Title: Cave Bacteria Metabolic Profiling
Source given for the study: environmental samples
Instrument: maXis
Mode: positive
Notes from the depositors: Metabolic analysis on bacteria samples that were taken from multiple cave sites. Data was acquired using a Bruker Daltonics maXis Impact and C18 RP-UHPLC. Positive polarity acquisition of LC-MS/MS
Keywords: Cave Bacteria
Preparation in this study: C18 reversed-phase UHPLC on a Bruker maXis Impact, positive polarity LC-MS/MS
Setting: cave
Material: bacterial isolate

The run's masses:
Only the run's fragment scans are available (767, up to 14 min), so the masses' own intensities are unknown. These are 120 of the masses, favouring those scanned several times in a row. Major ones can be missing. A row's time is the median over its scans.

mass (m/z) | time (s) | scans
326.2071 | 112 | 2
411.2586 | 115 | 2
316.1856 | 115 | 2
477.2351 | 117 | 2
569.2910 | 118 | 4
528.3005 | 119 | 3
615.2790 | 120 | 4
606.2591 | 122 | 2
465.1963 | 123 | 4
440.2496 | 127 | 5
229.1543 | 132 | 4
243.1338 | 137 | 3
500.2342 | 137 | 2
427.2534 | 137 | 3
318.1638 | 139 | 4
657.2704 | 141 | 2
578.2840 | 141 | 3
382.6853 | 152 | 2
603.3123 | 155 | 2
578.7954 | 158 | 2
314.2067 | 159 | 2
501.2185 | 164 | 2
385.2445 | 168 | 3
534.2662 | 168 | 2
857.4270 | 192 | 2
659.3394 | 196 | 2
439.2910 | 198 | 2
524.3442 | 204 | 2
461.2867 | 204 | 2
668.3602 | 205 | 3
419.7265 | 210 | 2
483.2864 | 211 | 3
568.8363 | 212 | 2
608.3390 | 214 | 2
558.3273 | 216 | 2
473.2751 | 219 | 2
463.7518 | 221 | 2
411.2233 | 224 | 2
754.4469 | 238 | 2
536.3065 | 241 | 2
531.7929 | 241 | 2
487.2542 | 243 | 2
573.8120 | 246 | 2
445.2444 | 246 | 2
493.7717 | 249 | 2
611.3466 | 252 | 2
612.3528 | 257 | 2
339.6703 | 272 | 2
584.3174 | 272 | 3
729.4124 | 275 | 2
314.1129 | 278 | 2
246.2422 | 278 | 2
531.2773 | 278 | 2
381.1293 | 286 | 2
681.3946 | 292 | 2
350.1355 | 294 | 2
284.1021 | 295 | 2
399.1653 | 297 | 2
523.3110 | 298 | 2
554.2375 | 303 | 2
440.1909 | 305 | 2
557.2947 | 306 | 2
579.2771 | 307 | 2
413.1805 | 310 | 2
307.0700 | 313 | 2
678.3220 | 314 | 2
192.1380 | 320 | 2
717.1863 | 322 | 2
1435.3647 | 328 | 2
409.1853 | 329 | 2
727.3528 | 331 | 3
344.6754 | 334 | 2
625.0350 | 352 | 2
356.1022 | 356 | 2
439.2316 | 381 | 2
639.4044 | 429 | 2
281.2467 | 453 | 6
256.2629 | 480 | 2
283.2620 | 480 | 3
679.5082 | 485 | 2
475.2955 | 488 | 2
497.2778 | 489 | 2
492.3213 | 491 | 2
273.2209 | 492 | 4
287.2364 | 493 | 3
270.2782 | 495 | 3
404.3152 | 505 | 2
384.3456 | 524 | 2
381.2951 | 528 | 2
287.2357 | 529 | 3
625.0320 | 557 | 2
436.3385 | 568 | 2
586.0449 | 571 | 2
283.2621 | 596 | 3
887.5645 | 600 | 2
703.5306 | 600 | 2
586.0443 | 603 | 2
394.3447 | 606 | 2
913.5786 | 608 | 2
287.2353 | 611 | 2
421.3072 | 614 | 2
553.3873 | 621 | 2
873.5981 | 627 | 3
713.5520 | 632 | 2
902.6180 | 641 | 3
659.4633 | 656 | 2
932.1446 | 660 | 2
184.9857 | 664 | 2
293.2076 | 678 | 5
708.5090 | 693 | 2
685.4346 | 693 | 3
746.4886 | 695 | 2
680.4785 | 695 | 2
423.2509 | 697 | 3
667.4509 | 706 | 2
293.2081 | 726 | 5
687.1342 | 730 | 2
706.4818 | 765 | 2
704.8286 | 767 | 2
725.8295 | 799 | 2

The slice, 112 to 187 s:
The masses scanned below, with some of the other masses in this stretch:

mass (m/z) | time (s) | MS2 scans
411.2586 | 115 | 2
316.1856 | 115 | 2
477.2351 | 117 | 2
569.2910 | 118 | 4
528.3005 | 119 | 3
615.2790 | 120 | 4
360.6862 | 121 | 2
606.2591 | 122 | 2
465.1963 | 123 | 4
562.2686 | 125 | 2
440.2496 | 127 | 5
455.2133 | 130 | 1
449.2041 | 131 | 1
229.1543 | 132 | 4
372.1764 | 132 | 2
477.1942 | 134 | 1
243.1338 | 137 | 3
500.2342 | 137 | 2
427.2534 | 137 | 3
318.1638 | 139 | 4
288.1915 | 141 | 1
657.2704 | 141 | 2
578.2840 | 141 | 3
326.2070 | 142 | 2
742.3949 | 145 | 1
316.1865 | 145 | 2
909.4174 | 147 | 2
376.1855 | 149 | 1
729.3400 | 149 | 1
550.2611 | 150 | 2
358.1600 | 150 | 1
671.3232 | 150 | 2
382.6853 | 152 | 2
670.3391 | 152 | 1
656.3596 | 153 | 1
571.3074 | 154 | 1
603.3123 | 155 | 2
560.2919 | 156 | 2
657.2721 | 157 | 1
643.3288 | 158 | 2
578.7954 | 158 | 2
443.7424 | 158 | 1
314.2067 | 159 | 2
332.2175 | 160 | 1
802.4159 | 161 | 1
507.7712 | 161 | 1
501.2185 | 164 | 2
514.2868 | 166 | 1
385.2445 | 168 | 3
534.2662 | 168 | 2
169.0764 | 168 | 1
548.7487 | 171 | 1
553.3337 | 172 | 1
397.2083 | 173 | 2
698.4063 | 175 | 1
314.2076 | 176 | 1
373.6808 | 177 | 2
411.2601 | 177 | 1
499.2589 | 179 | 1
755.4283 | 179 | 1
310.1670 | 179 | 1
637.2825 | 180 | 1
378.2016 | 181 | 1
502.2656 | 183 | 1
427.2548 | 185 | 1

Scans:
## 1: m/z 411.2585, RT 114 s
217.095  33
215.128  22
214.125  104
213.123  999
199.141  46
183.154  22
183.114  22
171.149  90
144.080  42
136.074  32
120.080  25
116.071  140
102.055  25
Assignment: Likely CC(C)C(N)C(=O)NC(C(=O)N1CCCC1C(=O)N1CCCC1C(=O)O)C(C)C or a close isomer (C20H34N4O5, [M+H]+). Confidence 0.75. Class: Polypeptides.
Assigned peaks: 116.071 = C5H10NO2+; 144.080 = C10H10N+; 171.149 = C9H19N2O+; 213.123 = C10H17N2O3+

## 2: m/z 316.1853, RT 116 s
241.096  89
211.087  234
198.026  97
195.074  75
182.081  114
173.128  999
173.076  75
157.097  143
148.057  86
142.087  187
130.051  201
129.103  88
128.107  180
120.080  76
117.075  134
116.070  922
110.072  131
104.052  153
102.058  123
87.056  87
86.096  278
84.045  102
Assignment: C14H26N3O5+; most likely C14H25N3O5 as [M+H]+. No structure assigned. Confidence 0.78.
Assigned peaks: 84.045 = C4H6NO+; 86.096 = C5H12N+; 87.056 = C3H7N2O+; 110.072 = C5H8N3+; 116.070 = C5H10NO2+; 120.080 = C8H10N+; 128.107 = C7H14NO+; 129.103 = C6H13N2O+; 130.051 = C5H8NO3+; 142.087 = C7H12NO2+; 157.097 = C7H13N2O2+; 173.128 = C8H17N2O2+; 182.081 = C9H12NO3+
Ranked candidates for C14H25N3O5 [M+H]+: 0.19 Thr-Val-Pro, CC(C)C(NC(=O)C(N)C(C)O)C(=O)N1CCCC1C(=O)O; 0.14 Ser-Ile-Pro, CCC(C)C(NC(=O)C(N)CO)C(=O)N1CCCC1C(=O)O; 0.08 Ile-Ser-Pro, CCC(C)C(N)C(=O)NC(CO)C(=O)N1CCCC1C(=O)O; 0.07 Ser-Leu-Pro, CC(C)CC(NC(=O)C(N)CO)C(=O)N1CCCC1C(=O)O; 0.05 Leu-Ser-Pro, CC(C)CC(N)C(=O)NC(CO)C(=O)N1CCCC1C(=O)O; 0.47 other

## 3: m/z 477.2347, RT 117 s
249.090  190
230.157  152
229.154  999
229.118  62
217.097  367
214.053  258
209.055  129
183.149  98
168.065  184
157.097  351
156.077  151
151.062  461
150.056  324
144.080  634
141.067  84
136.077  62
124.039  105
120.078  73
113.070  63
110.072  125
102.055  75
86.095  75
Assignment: C20H37N4O7S+; most likely C20H36N4O7S as [M+H]+. No structure assigned. Confidence 0.85. Class: Polypeptides. A better scan would help confirm this.
Assigned peaks: 86.095 = C5H12N+; 102.055 = C4H8NO2+; 110.072 = C5H8N3+; 113.070 = C5H9N2O+; 124.039 = C6H6NO2+; 136.077 = C8H10NO+; 141.067 = C6H9N2O2+; 144.080 = C10H10N+; 150.056 = C8H8NO2+; 151.062 = C6H7N4O+; 156.077 = C6H10N3O2+; 157.097 = C7H13N2O2+; 168.065 = C8H10NO3+; 183.149 = C10H19N2O+; 209.055 = C9H9N2O4+; 214.053 = C9H12NO3S+; 217.097 = C12H13N2O2+; 229.118 = C10H17N2O4+; 229.154 = C11H21N2O3+
Ranked candidates for C20H36N4O7S [M+H]+: 0.07 CCC(C)C(NC(=O)C1CCCN1C(=O)C(CCS(C)=O)NC(=O)C(N)C(C)O)C(=O)O (in silico); 0.03 CC(C)CC(NC(=O)C1CCCN1C(=O)C(CCS(C)=O)NC(=O)C(N)C(C)O)C(=O)O (in silico); 0.90 other

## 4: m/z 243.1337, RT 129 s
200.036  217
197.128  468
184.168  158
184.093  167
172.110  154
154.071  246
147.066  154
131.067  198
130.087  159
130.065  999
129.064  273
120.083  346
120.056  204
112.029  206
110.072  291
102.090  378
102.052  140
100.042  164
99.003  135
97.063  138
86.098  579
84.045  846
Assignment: Tentative composition C11H19N2O4+. Confidence 0.58. Class: Carboxylic acids and derivatives.
Assigned peaks: 84.045 = C4H6NO+; 86.098 = C5H12N+; 97.063 = C6H9O+; 102.090 = C5H12NO+; 130.065 = C9H8N+; 130.087 = C6H12NO2+; 147.066 = C6H11O4+ (C5H8N2 lost); 197.128 = C10H17N2O2+ (CH2O2 lost)

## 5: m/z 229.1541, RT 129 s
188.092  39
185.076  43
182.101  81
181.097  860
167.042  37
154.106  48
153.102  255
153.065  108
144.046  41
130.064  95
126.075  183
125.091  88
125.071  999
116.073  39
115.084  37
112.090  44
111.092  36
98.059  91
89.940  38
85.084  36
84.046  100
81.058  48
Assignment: Tentative composition C11H21N2O3+. Confidence 0.78.
Assigned peaks: 84.046 = C4H6NO+; 98.059 = C5H8NO+; 125.071 = C6H9N2O+; 130.064 = C9H8N+; 153.102 = C8H13N2O+ (C3H8O2 lost); 181.097 = C9H13N2O2+

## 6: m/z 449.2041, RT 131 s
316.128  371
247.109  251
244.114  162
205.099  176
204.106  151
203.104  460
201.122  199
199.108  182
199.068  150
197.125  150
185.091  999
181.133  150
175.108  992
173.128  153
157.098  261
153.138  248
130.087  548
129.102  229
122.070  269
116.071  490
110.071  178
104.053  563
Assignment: Tentatively CSCCC(NC(=O)C(NC(=O)C(N)C(C)O)C(C)O)C(=O)N1CCCC1C(=O)O or a related isomer (C18H32N4O7S, [M+H]+). Confidence 0.55.
Assigned peaks: 104.053 = C4H10NS+; 110.071 = C5H8N3+; 116.071 = C5H10NO2+; 122.070 = C6H8N3+; 129.102 = C6H13N2O+; 130.087 = C6H12NO2+; 153.138 = C9H17N2+; 157.098 = C7H13N2O2+; 173.128 = C8H17N2O2+; 175.108 = C7H15N2O3+; 181.133 = C10H17N2O+; 185.091 = C8H13N2O3+; 197.125 = C5H17N4O4+; 199.108 = C9H15N2O3+; 201.122 = C9H17N2O3+; 203.104 = C8H15N2O4+; 247.109 = C10H19N2O3S+; 316.128 = C16H18N3O4+

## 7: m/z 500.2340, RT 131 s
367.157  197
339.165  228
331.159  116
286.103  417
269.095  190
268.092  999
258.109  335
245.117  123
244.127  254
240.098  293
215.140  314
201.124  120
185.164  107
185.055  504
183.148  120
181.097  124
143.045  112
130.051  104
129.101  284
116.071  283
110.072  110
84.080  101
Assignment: Fragments with one fitting formula: 116.071 C5H10NO2+, 84.080 C5H10N+.

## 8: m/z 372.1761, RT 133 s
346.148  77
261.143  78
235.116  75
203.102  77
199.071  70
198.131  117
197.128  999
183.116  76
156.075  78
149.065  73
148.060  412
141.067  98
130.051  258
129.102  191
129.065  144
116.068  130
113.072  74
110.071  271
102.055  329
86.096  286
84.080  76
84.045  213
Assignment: The ion is C16H26N3O7+. A better scan would help confirm this. Confidence 0.92.
Assigned peaks: 84.045 = C4H6NO+; 84.080 = C5H10N+; 86.096 = C5H12N+; 102.055 = C4H8NO2+; 110.071 = C5H8N3+; 113.072 = C5H9N2O+; 129.065 = C5H9N2O2+; 129.102 = C6H13N2O+; 130.051 = C5H8NO3+; 141.067 = C6H9N2O2+; 148.060 = C5H10NO4+; 183.116 = C14H15+; 197.128 = C10H17N2O2+; 199.071 = C8H11N2O4+; 203.102 = C8H15N2O4+; 235.116 = C10H19O6+; 261.143 = C11H21N2O5+
Ranked candidates: 0.09 Glu-Leu-Glu, CC(C)CC(NC(=O)C(N)CCC(=O)O)C(=O)NC(CCC(=O)O)C(=O)O as [M+H-H2O]+; 0.03 CC(C)CC(NC(=O)C1CCC(=O)N1)C(=O)NC(CCC(=O)O)C(=O)O as [M+H]+ (in silico); 0.88 other

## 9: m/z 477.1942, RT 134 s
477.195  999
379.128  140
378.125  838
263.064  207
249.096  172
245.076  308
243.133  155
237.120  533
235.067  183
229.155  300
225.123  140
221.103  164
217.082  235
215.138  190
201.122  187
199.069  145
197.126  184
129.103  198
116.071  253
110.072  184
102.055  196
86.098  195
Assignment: C20H30N4NaO8+; most likely C20H30N4O8 as [M+Na]+. No structure assigned. Another ion of the same compound would help confirm this. Confidence 0.79.
Assigned peaks: 86.098 = C5H12N+; 102.055 = C4H8NO2+; 110.072 = C5H8N3+; 116.071 = C5H10NO2+; 129.103 = C6H13N2O+; 378.125 = C15H21N3NaO7+ (C5H9NO lost); 477.195 = C20H30N4NaO8+ (precursor)

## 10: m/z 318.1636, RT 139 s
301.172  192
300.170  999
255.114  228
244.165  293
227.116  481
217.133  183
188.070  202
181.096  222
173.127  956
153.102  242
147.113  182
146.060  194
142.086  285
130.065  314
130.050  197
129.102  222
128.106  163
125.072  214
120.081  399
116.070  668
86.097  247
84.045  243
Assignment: C13H24N3O6+; most likely C13H23N3O6 as [M+H]+. No structure assigned. A better scan would help confirm this. Confidence 0.73.
Assigned peaks: 84.045 = C4H6NO+; 86.097 = C5H12N+; 116.070 = C5H10NO2+; 120.081 = C8H10N+; 125.072 = C6H9N2O+; 128.106 = C7H14NO+; 129.102 = C6H13N2O+; 130.050 = C5H8NO3+; 130.065 = C9H8N+; 142.086 = C7H12NO2+; 146.060 = C9H8NO+; 147.113 = C6H15N2O2+; 153.102 = C8H13N2O+; 173.127 = C8H17N2O2+; 181.096 = C9H13N2O2+; 188.070 = C11H10NO2+; 244.165 = C11H22N3O3+ (C2H2O3 lost)

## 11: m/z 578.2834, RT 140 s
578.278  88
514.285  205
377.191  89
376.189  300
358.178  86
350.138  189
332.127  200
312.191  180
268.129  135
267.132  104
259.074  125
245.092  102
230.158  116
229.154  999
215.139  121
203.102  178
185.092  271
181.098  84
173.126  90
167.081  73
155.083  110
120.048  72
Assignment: C24H44N5O9S+; most likely C24H43N5O9S as [M+H]+. No structure assigned. Confidence 0.85.
Assigned peaks: 120.048 = C4H10NOS+; 155.083 = C7H11N2O2+; 167.081 = C8H11N2O2+; 181.098 = C9H13N2O2+; 185.092 = C8H13N2O3+; 203.102 = C8H15N2O4+; 215.139 = C10H19N2O3+; 229.154 = C11H21N2O3+; 268.129 = C12H18N3O4+

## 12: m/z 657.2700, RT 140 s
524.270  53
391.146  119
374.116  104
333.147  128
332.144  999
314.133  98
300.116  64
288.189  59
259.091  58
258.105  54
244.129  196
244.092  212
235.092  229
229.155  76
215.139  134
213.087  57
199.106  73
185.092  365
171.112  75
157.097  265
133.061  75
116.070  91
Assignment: C27H41N6O13+; most likely C27H40N6O13 as [M+H]+. No structure assigned. A better scan would help confirm this. Confidence 0.78.
Assigned peaks: 116.070 = C5H10NO2+; 133.061 = C4H9N2O3+; 157.097 = C7H13N2O2+; 171.112 = C8H15N2O2+; 185.092 = C8H13N2O3+; 215.139 = C10H19N2O3+; 229.155 = C11H21N2O3+; 244.092 = C9H14N3O5+; 244.129 = C10H18N3O4+; 288.189 = C13H26N3O4+; 524.270 = C24H38N5O8+
Ranked candidates for C27H40N6O13 [M+H]+: 0.16 CC(C)C(NC(=O)C(CC(=O)O)NC(=O)C1CCC(=O)N1)C(=O)N1CCCC1C(=O)NC(CO)C(=O)NC(CCC(=O)O)C(=O)O (in silico); 0.84 other

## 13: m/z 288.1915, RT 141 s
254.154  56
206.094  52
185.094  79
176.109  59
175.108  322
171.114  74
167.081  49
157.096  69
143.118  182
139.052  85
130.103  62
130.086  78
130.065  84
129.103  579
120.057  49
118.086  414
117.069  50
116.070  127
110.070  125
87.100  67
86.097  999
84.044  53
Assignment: C13H26N3O4+; most likely C13H25N3O4 as [M+H]+. No structure assigned. Confidence 0.90. Class: Polypeptides.
Assigned peaks: 84.044 = C4H6NO+; 86.097 = C5H12N+; 110.070 = C5H8N3+; 116.070 = C5H10NO2+; 117.069 = C9H9+; 118.086 = C5H12NO2+; 129.103 = C6H13N2O+; 130.065 = C9H8N+; 130.086 = C6H12NO2+; 143.118 = C7H15N2O+; 157.096 = C7H13N2O2+; 171.114 = C8H15N2O2+; 175.108 = C7H15N2O3+
Ranked candidates for C13H25N3O4 [M+H]+: 0.13 Ile-Gly-Val, CCC(C)C(N)C(=O)NCC(=O)NC(C(=O)O)C(C)C; 0.11 Leu-Gly-Val, CC(C)CC(N)C(=O)NCC(=O)NC(C(=O)O)C(C)C; 0.76 other

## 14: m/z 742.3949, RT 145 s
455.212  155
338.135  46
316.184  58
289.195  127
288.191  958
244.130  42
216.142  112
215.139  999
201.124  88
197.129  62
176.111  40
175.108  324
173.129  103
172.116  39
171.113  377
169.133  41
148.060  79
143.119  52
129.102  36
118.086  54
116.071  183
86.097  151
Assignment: Fragments with one fitting formula: 118.086 C5H12NO2+, 116.071 C5H10NO2+, 86.097 C5H12N+.

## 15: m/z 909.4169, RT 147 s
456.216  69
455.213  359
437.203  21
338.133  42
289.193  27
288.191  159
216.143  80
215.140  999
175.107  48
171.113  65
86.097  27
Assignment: Tentative composition C40H61N8O16+. Confidence 0.80.
Assigned peaks: 171.113 = C8H15N2O2+; 215.140 = C10H19N2O3+
Ranked candidates for C20H30N4O8 [2M+H]+: 0.16 CC(C)C(NC(=O)C1CCCN1C(=O)C(CCC(=O)O)NC(=O)C1CCC(=O)N1)C(=O)O (in silico); 0.84 other

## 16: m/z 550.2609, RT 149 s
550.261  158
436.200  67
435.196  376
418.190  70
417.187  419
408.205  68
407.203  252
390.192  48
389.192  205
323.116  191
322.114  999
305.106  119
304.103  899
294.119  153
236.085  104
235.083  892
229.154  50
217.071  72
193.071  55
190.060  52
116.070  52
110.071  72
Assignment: C24H36N7O8+; most likely C24H35N7O8 as [M+H]+. No structure assigned. A better scan would help confirm this. Confidence 0.75.
Assigned peaks: 110.071 = C5H8N3+; 116.070 = C5H10NO2+; 190.060 = C9H8N3O2+; 229.154 = C11H21N2O3+; 435.196 = C19H27N6O6+; 550.261 = C24H36N7O8+ (precursor)

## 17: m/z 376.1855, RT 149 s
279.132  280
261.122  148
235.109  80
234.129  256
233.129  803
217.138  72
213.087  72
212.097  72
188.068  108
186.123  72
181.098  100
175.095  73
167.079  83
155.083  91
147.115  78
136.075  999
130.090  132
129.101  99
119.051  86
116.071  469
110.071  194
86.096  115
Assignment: Tentatively Pro-Tyr-Pro, O=C(NC(Cc1ccc(O)cc1)C(=O)N1CCCC1C(=O)O)C1CCCN1 or a related isomer (C19H25N3O5, [M+H]+). A better scan would help confirm this. Confidence 0.50.
Assigned peaks: 86.096 = C5H12N+; 110.071 = C5H8N3+; 116.071 = C5H10NO2+; 119.051 = C8H7O+; 129.101 = C6H13N2O+; 136.075 = C8H10NO+; 155.083 = C7H11N2O2+; 181.098 = C9H13N2O2+; 186.123 = C8H16N3O2+; 213.087 = C9H13N2O4+; 233.129 = C13H17N2O2+; 234.129 = C17H16N+; 261.122 = C14H17N2O3+; 279.132 = C14H19N2O4+ (C5H7NO lost)
Ranked candidates for C19H25N3O5 [M+H]+: 0.23 Pro-Tyr-Pro, O=C(NC(Cc1ccc(O)cc1)C(=O)N1CCCC1C(=O)O)C1CCCN1; 0.03 Tyr-Pro-Pro, NC(Cc1ccc(O)cc1)C(=O)N1CCCC1C(=O)N1CCCC1C(=O)O; 0.74 other

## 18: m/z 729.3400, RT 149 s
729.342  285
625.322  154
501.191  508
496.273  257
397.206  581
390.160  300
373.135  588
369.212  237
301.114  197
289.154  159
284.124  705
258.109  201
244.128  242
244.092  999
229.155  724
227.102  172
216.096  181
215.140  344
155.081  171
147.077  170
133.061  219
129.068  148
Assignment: Candidate ion formulas, none certain: C41H49N2O10+ 0.24.

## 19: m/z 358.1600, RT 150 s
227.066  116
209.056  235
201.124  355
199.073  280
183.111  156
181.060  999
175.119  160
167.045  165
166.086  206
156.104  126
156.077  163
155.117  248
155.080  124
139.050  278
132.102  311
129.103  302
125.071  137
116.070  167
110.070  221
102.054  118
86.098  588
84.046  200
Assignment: Tentative composition C15H24N3O7+. Confidence 0.76.
Assigned peaks: 84.046 = C4H6NO+; 86.098 = C5H12N+; 102.054 = C4H8NO2+; 110.070 = C5H8N3+; 116.070 = C5H10NO2+; 125.071 = C6H9N2O+; 129.103 = C6H13N2O+; 132.102 = C6H14NO2+; 139.050 = C6H7N2O2+; 155.080 = C7H11N2O2+; 155.117 = C8H15N2O+; 156.077 = C6H10N3O2+; 166.086 = C9H12NO2+; 167.045 = C7H7N2O3+; 181.060 = C8H9N2O3+; 183.111 = C9H15N2O2+; 199.073 = C8H11N2O4+; 201.124 = C9H17N2O3+; 209.056 = C9H9N2O4+; 227.066 = C9H11N2O5+

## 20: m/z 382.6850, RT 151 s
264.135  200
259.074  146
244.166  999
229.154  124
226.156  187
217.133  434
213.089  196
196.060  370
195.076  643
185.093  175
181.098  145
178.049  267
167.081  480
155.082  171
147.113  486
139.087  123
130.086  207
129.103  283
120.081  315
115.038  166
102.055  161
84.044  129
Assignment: Fragments with one fitting formula: 102.055 C4H8NO2+.

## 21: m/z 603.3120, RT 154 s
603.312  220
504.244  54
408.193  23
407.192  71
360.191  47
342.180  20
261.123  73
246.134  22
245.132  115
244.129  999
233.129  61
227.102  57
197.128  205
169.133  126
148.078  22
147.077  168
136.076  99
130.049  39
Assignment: Likely CC(C)C(N)C(=O)N1CCCC1C(=O)NC(Cc1ccc(O)cc1)C(=O)N1CCCC1C(=O)NC(CCC(N)=O)C(=O)O or a close isomer (C29H42N6O8, [M+H]+). Confidence 0.77. Class: Polypeptides.
Assigned peaks: 136.076 = C8H10NO+; 147.077 = C5H11N2O3+; 169.133 = C9H17N2O+; 197.128 = C10H17N2O2+; 233.129 = C13H17N2O2+; 244.129 = C10H18N3O4+; 261.123 = C14H17N2O3+; 504.244 = C24H34N5O7+ (C5H9NO lost); 603.312 = C29H43N6O8+ (precursor)

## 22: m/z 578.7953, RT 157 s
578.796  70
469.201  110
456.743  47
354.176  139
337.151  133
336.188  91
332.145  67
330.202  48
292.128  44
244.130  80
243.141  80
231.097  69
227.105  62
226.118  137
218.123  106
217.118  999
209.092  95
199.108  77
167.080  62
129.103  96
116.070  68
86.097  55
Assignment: Fragments with one fitting formula: 116.070 C5H10NO2+, 86.097 C5H12N+.

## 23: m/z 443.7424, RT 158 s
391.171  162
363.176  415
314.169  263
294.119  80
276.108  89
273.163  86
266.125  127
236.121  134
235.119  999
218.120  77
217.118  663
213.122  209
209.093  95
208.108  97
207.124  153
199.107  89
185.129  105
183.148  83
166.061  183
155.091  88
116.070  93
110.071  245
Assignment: Fragments with one fitting formula: 116.070 C5H10NO2+.

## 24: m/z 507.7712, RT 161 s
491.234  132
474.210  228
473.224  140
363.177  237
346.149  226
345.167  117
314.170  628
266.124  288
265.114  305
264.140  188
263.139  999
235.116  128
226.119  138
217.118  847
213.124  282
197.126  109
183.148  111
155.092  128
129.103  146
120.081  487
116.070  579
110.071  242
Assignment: Fragments with one fitting formula: 116.070 C5H10NO2+.

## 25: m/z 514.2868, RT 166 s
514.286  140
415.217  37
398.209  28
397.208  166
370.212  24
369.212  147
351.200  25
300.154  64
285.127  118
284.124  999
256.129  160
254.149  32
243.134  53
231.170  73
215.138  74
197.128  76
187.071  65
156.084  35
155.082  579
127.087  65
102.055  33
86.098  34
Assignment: C23H40N5O8+; most likely C23H39N5O8 as [M+H]+. No structure assigned. Confidence 0.90.
Assigned peaks: 127.087 = C6H11N2O+; 155.082 = C7H11N2O2+; 187.071 = C7H11N2O4+; 197.128 = C10H17N2O2+; 215.138 = C10H19N2O3+; 231.170 = C11H23N2O3+; 243.134 = C11H19N2O4+; 256.129 = C11H18N3O4+; 284.124 = C12H18N3O5+; 369.212 = C17H29N4O5+; 397.208 = C18H29N4O6+; 514.286 = C23H40N5O8+ (precursor)

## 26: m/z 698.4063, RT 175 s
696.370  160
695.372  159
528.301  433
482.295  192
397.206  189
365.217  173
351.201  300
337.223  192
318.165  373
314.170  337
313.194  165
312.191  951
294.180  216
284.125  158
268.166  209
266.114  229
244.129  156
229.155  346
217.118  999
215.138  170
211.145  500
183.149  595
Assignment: C32H56N7O10+; most likely C32H55N7O10 as [M+H]+. No structure assigned. Confidence 0.81.
Assigned peaks: 183.149 = C10H19N2O+; 211.145 = C11H19N2O2+; 215.138 = C10H19N2O3+; 229.155 = C11H21N2O3+; 268.166 = C13H22N3O3+

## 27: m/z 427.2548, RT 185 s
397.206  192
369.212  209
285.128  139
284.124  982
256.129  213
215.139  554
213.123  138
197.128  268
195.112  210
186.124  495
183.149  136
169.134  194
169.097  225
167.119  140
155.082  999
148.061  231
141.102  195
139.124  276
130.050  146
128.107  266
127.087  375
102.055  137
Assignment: Fragments with one fitting formula: 139.124 C8H15N2+, 102.055 C4H8NO2+.

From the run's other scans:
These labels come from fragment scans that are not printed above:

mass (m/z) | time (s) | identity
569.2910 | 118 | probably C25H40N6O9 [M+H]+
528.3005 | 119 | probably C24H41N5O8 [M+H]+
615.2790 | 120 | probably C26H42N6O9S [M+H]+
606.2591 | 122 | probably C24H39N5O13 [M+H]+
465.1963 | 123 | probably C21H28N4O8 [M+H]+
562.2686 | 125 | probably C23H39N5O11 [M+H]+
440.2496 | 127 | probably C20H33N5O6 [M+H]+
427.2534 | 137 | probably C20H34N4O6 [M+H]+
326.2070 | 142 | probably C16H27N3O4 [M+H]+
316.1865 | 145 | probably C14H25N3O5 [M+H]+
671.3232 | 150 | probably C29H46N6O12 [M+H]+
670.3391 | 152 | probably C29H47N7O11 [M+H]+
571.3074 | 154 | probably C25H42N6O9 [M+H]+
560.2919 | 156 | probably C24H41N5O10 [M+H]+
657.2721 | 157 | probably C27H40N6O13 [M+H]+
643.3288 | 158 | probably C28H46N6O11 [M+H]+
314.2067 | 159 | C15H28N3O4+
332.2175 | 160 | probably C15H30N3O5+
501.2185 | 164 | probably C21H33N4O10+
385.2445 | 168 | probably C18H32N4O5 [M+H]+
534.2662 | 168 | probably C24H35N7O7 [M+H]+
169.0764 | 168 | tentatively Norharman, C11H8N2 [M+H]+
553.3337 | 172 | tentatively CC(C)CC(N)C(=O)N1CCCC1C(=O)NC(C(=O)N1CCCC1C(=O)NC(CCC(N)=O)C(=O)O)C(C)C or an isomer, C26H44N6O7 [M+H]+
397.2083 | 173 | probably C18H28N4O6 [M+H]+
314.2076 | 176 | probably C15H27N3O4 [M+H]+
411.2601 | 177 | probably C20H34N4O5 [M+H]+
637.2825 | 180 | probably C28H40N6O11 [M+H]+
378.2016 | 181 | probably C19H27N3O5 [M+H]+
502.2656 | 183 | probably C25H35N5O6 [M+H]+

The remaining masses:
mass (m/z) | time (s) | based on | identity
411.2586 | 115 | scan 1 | likely CC(C)C(N)C(=O)NC(C(=O)N1CCCC1C(=O)N1CCCC1C(=O)O)C(C)C or an isomer, C20H34N4O5 [M+H]+
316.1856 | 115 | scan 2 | probably C14H25N3O5 [M+H]+
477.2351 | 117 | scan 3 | probably C20H36N4O7S [M+H]+
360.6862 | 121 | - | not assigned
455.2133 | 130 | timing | probably [M+H]+ of the molecule that gives 477.1942 (C20H30N4O8)
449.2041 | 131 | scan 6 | tentatively CSCCC(NC(=O)C(NC(=O)C(N)C(C)O)C(C)O)C(=O)N1CCCC1C(=O)O or an isomer, C18H32N4O7S [M+H]+
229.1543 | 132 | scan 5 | tentatively C11H21N2O3+
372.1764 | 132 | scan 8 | probably C16H26N3O7+
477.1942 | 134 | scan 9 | probably C20H30N4O8 [M+Na]+
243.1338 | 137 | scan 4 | tentatively C11H19N2O4+
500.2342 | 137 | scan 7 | not assigned
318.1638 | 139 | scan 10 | probably C13H23N3O6 [M+H]+
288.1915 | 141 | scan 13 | probably C13H25N3O4 [M+H]+
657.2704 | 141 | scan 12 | probably C27H40N6O13 [M+H]+
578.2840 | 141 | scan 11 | probably C24H43N5O9S [M+H]+
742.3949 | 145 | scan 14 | not assigned
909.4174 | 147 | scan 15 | tentatively C40H61N8O16+
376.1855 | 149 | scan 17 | tentatively Pro-Tyr-Pro or an isomer, C19H25N3O5 [M+H]+
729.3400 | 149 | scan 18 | not assigned
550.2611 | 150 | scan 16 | probably C24H35N7O8 [M+H]+
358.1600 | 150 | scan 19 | tentatively C15H24N3O7+
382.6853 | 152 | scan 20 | not assigned
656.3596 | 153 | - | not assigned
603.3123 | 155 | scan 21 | likely CC(C)C(N)C(=O)N1CCCC1C(=O)NC(Cc1ccc(O)cc1)C(=O)N1CCCC1C(=O)NC(CCC(N)=O)C(=O)O or an isomer, C29H42N6O8 [M+H]+
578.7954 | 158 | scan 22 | not assigned
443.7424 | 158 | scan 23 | not assigned
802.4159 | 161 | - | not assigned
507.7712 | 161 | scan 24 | not assigned
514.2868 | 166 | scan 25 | probably C23H39N5O8 [M+H]+
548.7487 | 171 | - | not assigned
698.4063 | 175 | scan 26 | probably C32H55N7O10 [M+H]+
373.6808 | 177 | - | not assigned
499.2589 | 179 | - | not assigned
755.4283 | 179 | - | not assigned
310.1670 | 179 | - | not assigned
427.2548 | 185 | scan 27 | not assigned

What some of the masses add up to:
- At 134 s, 2 masses probably come from one molecule, C20H30N4O8: 477.1942 [M+Na]+ and 455.2133 [M+H]+.